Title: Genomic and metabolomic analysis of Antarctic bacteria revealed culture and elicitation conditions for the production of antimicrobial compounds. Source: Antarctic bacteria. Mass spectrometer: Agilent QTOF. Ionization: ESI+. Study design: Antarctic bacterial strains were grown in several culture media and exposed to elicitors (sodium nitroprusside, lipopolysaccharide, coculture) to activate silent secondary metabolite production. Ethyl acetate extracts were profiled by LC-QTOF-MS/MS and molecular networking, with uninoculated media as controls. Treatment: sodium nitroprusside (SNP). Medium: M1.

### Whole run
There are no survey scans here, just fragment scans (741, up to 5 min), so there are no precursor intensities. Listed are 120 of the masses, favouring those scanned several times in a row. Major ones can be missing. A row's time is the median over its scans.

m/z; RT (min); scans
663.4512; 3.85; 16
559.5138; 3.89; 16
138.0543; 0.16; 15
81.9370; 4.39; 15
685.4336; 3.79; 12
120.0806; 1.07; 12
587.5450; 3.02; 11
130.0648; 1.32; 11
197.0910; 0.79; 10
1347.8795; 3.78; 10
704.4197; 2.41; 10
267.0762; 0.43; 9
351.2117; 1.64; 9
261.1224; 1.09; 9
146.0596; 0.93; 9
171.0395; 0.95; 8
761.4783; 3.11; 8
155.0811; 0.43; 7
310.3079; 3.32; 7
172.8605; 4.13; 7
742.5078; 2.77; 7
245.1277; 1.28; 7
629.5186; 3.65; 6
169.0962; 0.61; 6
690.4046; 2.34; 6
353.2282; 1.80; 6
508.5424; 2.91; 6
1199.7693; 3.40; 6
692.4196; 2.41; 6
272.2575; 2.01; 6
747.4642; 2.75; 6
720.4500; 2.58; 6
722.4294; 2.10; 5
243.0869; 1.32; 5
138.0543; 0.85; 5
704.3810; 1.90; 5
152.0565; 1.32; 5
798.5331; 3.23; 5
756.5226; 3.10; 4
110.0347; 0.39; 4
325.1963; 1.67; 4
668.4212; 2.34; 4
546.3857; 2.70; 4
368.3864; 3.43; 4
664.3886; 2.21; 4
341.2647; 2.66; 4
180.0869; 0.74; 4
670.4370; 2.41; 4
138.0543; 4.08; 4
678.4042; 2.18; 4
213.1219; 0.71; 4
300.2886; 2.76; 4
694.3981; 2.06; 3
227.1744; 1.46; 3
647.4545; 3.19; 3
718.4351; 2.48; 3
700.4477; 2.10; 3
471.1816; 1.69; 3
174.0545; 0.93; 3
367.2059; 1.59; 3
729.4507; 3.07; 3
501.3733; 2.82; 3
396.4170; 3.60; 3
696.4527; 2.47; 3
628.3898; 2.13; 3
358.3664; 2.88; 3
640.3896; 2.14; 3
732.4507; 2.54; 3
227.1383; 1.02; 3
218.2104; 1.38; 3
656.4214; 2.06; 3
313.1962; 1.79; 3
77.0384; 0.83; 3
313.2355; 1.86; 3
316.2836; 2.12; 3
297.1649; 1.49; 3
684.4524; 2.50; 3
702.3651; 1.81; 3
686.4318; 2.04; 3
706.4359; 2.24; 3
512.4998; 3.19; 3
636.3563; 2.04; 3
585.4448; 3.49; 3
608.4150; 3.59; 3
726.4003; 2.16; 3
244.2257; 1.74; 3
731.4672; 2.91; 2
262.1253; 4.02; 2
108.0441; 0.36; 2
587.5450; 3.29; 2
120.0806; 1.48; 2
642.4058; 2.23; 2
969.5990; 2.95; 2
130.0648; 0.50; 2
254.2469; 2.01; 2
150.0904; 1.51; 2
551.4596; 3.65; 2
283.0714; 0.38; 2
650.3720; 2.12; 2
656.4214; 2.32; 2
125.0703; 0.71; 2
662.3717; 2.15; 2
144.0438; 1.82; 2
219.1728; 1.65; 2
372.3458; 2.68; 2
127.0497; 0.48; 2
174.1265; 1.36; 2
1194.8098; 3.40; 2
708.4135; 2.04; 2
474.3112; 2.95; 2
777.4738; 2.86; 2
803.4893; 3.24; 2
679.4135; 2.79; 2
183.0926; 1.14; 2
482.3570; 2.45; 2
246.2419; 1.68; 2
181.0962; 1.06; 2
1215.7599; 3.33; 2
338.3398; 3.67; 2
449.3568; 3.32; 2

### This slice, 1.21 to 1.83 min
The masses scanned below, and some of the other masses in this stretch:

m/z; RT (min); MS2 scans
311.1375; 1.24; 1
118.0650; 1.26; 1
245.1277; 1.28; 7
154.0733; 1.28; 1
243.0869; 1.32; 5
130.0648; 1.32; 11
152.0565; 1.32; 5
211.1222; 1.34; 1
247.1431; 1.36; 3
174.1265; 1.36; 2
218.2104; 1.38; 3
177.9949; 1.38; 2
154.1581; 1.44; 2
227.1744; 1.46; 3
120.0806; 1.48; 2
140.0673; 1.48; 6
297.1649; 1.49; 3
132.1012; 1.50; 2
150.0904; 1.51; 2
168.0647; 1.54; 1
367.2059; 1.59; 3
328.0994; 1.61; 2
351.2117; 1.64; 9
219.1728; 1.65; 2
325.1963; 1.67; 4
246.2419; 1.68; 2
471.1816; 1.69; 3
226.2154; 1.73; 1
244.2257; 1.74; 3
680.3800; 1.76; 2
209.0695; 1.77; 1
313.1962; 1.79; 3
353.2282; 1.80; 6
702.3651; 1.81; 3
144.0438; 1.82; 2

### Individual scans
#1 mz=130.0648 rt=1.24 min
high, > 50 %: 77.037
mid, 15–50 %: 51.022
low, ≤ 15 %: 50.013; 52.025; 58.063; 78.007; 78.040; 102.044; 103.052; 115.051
Ion formula C9H8N+; adduct and structure open.

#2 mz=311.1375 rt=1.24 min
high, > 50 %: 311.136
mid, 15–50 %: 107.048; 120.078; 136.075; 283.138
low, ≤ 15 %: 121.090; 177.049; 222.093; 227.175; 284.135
Ion C18H19N2O3+, likely [M+H]+ of C18H18N2O3; structure open.
Possible structures (probability): cyclo(L-Tyr-Phe), O=C1NC(Cc2ccc(O)cc2)C(=O)NC1Cc1ccccc1 as [M+H]+, p=34%; Tyr-Phe, NC(Cc1ccc(O)cc1)C(=O)NC(Cc1ccccc1)C(=O)O as [M+H-H2O]+, p=3%; other, p=63%

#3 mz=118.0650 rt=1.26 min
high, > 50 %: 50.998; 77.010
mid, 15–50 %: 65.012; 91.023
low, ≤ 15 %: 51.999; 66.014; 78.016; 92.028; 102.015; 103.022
Best ion formula, uncertain: C8H8N+. A better scan would help confirm this. Much of the strong signal is not assigned to this ion.

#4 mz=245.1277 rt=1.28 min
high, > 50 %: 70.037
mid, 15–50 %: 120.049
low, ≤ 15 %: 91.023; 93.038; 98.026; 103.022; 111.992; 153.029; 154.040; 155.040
Best ion formula, uncertain: C14H17N2O2+. A better scan would help confirm this. Much of the strong signal is not assigned to this ion.

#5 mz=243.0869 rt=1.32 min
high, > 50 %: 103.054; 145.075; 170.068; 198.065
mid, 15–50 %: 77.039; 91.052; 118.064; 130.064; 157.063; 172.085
Neutral formula C12H10N4O2 ([M+H]+); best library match lumichrome, SMILES Cc1cc2nc3[nH]c(=O)[nH]c(=O)c3nc2cc1C. (Organoheterocyclic compounds / Pteridines and derivatives)

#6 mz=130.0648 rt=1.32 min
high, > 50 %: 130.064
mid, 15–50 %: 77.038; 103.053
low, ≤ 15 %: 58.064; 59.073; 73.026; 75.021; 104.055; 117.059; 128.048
Ion formula C9H8N+; adduct and structure open.

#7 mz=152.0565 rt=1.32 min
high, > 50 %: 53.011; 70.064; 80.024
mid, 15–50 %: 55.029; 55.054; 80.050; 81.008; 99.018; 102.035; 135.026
Peaks explained: 81.008 C3HN2O+, 80.024 C3H2N3+. Ion formula C5H6N5O+; adduct and structure open. Much of the strong signal is not assigned to this ion.

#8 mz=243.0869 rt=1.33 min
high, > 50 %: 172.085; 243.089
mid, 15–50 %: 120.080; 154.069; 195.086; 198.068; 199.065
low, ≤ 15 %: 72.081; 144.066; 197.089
Tentatively lumichrome, Cc1cc2nc3[nH]c(=O)[nH]c(=O)c3nc2cc1C (C12H10N4O2, [M+H]+).

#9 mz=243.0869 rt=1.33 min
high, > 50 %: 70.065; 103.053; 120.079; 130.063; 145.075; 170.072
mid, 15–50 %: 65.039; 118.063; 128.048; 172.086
Assigned product ions: 172.086 C10H10N3+, 170.072 C10H8N3+, 145.075 C9H9N2+, 103.053 C8H7+. [M+H]+ of C12H10N4O2, probably lumichrome, Cc1cc2nc3[nH]c(=O)[nH]c(=O)c3nc2cc1C.

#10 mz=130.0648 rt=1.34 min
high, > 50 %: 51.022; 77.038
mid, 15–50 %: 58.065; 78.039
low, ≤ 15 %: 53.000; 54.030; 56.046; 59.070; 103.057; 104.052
Ion formula C9H8N+; adduct and structure open.

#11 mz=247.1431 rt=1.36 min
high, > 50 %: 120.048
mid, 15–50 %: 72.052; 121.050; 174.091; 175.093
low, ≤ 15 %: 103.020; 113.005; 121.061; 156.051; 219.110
Best ion formula, uncertain: C14H19N2O2+. A better scan would help confirm this. Much of the strong signal is not assigned to this ion.

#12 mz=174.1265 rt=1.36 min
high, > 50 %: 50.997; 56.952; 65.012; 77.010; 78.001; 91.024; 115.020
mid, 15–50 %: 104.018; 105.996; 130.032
Best ion formula, uncertain: C12H16N+. A better scan would help confirm this. Much of the strong signal is not assigned to this ion.

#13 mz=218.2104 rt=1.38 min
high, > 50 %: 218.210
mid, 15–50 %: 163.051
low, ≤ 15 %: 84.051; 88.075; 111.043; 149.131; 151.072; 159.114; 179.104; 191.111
Best ion formula, uncertain: C12H28NO2+. A better scan would help confirm this.

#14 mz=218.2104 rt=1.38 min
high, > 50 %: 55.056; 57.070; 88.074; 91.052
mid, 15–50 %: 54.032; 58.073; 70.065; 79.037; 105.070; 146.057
Best ion formula, uncertain: C12H28NO2+. Much of the strong signal is not assigned to this ion.

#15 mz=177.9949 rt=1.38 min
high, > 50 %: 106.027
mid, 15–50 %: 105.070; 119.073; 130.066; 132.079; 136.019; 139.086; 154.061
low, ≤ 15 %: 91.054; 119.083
Unknown.

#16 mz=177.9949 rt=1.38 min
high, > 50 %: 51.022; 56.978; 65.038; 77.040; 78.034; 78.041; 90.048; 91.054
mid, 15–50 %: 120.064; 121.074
Not annotated.

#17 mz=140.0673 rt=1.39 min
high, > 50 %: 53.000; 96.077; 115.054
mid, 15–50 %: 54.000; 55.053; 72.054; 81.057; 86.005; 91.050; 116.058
Neutral losses: CO2 to 96.077. Best ion formula, uncertain: C5H11NNaO2+. A better scan would help confirm this.

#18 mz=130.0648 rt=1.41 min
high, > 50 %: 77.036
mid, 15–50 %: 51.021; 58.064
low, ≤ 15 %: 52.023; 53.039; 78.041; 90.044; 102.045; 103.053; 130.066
Neutral losses: HCN to 103.053. Ion formula C9H8N+; adduct and structure open. A better scan would help confirm this. Much of the strong signal is not assigned to this ion.

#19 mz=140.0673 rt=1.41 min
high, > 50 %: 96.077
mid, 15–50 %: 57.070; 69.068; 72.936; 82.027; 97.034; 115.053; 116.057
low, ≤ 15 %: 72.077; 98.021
Neutral losses: C3H6 to 98.021, CO2 to 96.077. Best ion formula, uncertain: C5H11NNaO2+. A better scan would help confirm this.

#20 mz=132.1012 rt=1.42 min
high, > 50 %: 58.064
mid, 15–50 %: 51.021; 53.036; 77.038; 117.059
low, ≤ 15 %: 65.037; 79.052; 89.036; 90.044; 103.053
Ion formula C6H14NO2+; adduct and structure open. A better scan would help confirm this.
Possible structures (probability): (3-hydroxy-2-oxopropyl)-trimethylazanium, C[N+](C)(C)CC(=O)CO as [M]+, p=4%; Alanine betaine, CC(C(=O)[O-])[N+](C)(C)C as [M]+, p=4%; (2-methoxy-2-oxoethyl)-trimethylazanium, COC(=O)C[N+](C)(C)C as [M]+, p=3%; other, p=89%

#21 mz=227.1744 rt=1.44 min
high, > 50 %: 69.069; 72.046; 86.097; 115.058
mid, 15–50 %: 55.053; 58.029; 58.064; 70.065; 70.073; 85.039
Ion formula C12H23N2O2+; adduct and structure open.

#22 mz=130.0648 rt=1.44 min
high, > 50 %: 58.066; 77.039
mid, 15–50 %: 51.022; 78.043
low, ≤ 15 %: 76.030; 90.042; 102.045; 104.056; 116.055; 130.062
Ion formula C9H8N+; adduct and structure open.

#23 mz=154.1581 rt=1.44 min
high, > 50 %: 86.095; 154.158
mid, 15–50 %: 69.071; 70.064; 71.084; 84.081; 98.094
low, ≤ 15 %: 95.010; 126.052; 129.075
Ion formula C10H20N+; adduct and structure open.

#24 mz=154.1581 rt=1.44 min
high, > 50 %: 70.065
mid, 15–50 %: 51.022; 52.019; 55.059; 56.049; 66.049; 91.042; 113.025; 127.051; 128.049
Ion formula C10H20N+; adduct and structure open. Much of the strong signal is not assigned to this ion.

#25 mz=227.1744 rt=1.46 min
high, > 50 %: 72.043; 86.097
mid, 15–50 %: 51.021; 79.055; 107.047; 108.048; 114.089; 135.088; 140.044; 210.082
Peaks explained: 86.097 C5H12N+, 72.043 C3H6NO+. Best ion formula, uncertain: C12H23N2O2+. Much of the strong signal is not assigned to this ion.

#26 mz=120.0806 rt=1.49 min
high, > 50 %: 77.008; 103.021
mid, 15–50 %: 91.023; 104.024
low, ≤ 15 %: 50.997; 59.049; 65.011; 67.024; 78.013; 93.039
Best ion formula, uncertain: C8H10N+. Much of the strong signal is not assigned to this ion.

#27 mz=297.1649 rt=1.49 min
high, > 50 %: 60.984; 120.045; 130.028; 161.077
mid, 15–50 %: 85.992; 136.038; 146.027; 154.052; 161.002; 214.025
No confident match or formula.

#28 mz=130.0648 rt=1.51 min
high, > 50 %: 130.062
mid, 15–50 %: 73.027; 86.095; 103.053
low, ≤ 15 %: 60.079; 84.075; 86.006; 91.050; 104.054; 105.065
No annotation.

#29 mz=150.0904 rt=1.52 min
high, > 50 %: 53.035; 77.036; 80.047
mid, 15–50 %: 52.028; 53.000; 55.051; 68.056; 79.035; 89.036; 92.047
Ion formula C9H12NO+; adduct and structure open. Much of the strong signal is not assigned to this ion.

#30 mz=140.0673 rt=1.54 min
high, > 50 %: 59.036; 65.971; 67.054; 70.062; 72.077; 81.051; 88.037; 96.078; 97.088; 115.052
Neutral losses: CO2 to 96.078. Small ions: 67.054 C5H7+.

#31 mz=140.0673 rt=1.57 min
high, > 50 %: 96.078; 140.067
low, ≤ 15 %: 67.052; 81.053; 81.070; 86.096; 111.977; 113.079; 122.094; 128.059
Neutral losses: CO2 to 96.078. Best ion formula, uncertain: C5H11NNaO2+. A better scan would help confirm this.

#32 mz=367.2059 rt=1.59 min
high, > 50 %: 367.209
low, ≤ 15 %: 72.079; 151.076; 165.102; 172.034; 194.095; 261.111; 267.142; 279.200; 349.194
Neutral losses: H2O to 349.194. Small ions: 72.079 C4H10N+.

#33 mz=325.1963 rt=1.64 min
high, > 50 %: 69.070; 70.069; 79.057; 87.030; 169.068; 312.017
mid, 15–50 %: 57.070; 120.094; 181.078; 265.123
Small ions: 69.070 C5H9+, 57.070 C4H9+.

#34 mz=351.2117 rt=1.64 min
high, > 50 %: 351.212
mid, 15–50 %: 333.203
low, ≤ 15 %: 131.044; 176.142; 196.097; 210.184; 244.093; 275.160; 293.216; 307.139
Neutral losses: H2O to 333.203. Ranked ion formulas (unconfirmed): C15H31N2O7+, score 0.30.

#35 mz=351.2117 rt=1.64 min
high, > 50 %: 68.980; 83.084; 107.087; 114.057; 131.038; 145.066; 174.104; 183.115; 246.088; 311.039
Small ions: 83.084 C6H11+.

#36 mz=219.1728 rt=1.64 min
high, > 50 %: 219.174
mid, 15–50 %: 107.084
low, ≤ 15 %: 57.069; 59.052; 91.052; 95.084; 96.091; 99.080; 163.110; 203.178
Neutral losses: C4H8 to 163.110. Assigned ions: 107.084 C8H11+, 57.069 C4H9+. Best ion formula, uncertain: C15H23O+.

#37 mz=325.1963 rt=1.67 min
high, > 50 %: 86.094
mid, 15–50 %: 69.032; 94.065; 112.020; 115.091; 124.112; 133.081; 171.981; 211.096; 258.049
Small ions: 124.112 C8H14N+.

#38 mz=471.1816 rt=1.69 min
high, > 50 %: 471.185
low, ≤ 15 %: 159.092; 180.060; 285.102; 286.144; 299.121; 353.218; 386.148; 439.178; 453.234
Ion formula C20H32NaO11+; adduct and structure open. A better scan would help confirm this.

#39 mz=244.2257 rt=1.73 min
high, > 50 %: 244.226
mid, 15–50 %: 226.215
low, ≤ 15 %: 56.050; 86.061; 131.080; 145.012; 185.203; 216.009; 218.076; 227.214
Neutral losses: H2O to 226.215. Best ion formula, uncertain: C14H30NO2+. A better scan would help confirm this.

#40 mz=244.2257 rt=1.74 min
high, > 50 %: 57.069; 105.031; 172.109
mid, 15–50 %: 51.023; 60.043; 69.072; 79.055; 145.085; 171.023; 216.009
Peaks explained: 79.055 C6H7+, 60.043 C2H6NO+, 57.069 C4H9+, 51.023 C4H3+. Best ion formula, uncertain: C14H30NO2+. Much of the strong signal is not assigned to this ion.

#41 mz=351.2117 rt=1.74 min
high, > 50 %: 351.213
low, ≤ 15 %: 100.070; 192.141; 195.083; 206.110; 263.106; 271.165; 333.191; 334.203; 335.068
Unassigned.

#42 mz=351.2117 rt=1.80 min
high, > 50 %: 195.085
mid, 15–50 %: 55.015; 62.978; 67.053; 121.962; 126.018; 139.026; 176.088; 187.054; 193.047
Not annotated.

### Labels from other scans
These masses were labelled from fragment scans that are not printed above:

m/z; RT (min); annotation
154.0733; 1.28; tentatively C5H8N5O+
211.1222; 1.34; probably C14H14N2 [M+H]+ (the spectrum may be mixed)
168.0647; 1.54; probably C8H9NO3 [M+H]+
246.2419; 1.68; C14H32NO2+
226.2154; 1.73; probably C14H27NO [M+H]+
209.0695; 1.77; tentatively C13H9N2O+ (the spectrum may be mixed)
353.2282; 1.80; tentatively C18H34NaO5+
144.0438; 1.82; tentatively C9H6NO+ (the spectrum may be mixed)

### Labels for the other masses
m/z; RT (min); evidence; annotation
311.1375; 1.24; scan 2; probably C18H18N2O3 [M+H]+
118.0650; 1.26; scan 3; tentatively C8H8N+ (the spectrum may be mixed)
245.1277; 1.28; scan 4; tentatively C14H17N2O2+ (the spectrum may be mixed)
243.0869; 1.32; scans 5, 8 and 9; putatively lumichrome, C12H10N4O2 [M+H]+
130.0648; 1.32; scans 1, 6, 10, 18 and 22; C9H8N+
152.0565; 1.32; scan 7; probably C5H6N5O+ (the spectrum may be mixed)
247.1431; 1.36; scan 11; tentatively C14H19N2O2+ (the spectrum may be mixed)
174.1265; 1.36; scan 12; tentatively C12H16N+ (the spectrum may be mixed)
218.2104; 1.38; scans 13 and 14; tentatively C12H28NO2+
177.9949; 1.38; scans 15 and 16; unknown
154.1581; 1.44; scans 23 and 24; C10H20N+
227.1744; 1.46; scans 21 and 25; C12H23N2O2+
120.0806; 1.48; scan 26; tentatively C8H10N+ (the spectrum may be mixed)
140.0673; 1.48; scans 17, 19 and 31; tentatively C5H11NNaO2+
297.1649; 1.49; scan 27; unknown
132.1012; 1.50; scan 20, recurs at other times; probably C6H14NO2+ (perhaps background, or a peak's tail)
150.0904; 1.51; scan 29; probably C9H12NO+ (the spectrum may be mixed)
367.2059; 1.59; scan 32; unknown
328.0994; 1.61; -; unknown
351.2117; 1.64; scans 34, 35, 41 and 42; unknown
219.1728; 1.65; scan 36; tentatively C15H23O+
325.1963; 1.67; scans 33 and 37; unknown
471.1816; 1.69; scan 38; probably C20H32NaO11+
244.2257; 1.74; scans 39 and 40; tentatively C14H30NO2+
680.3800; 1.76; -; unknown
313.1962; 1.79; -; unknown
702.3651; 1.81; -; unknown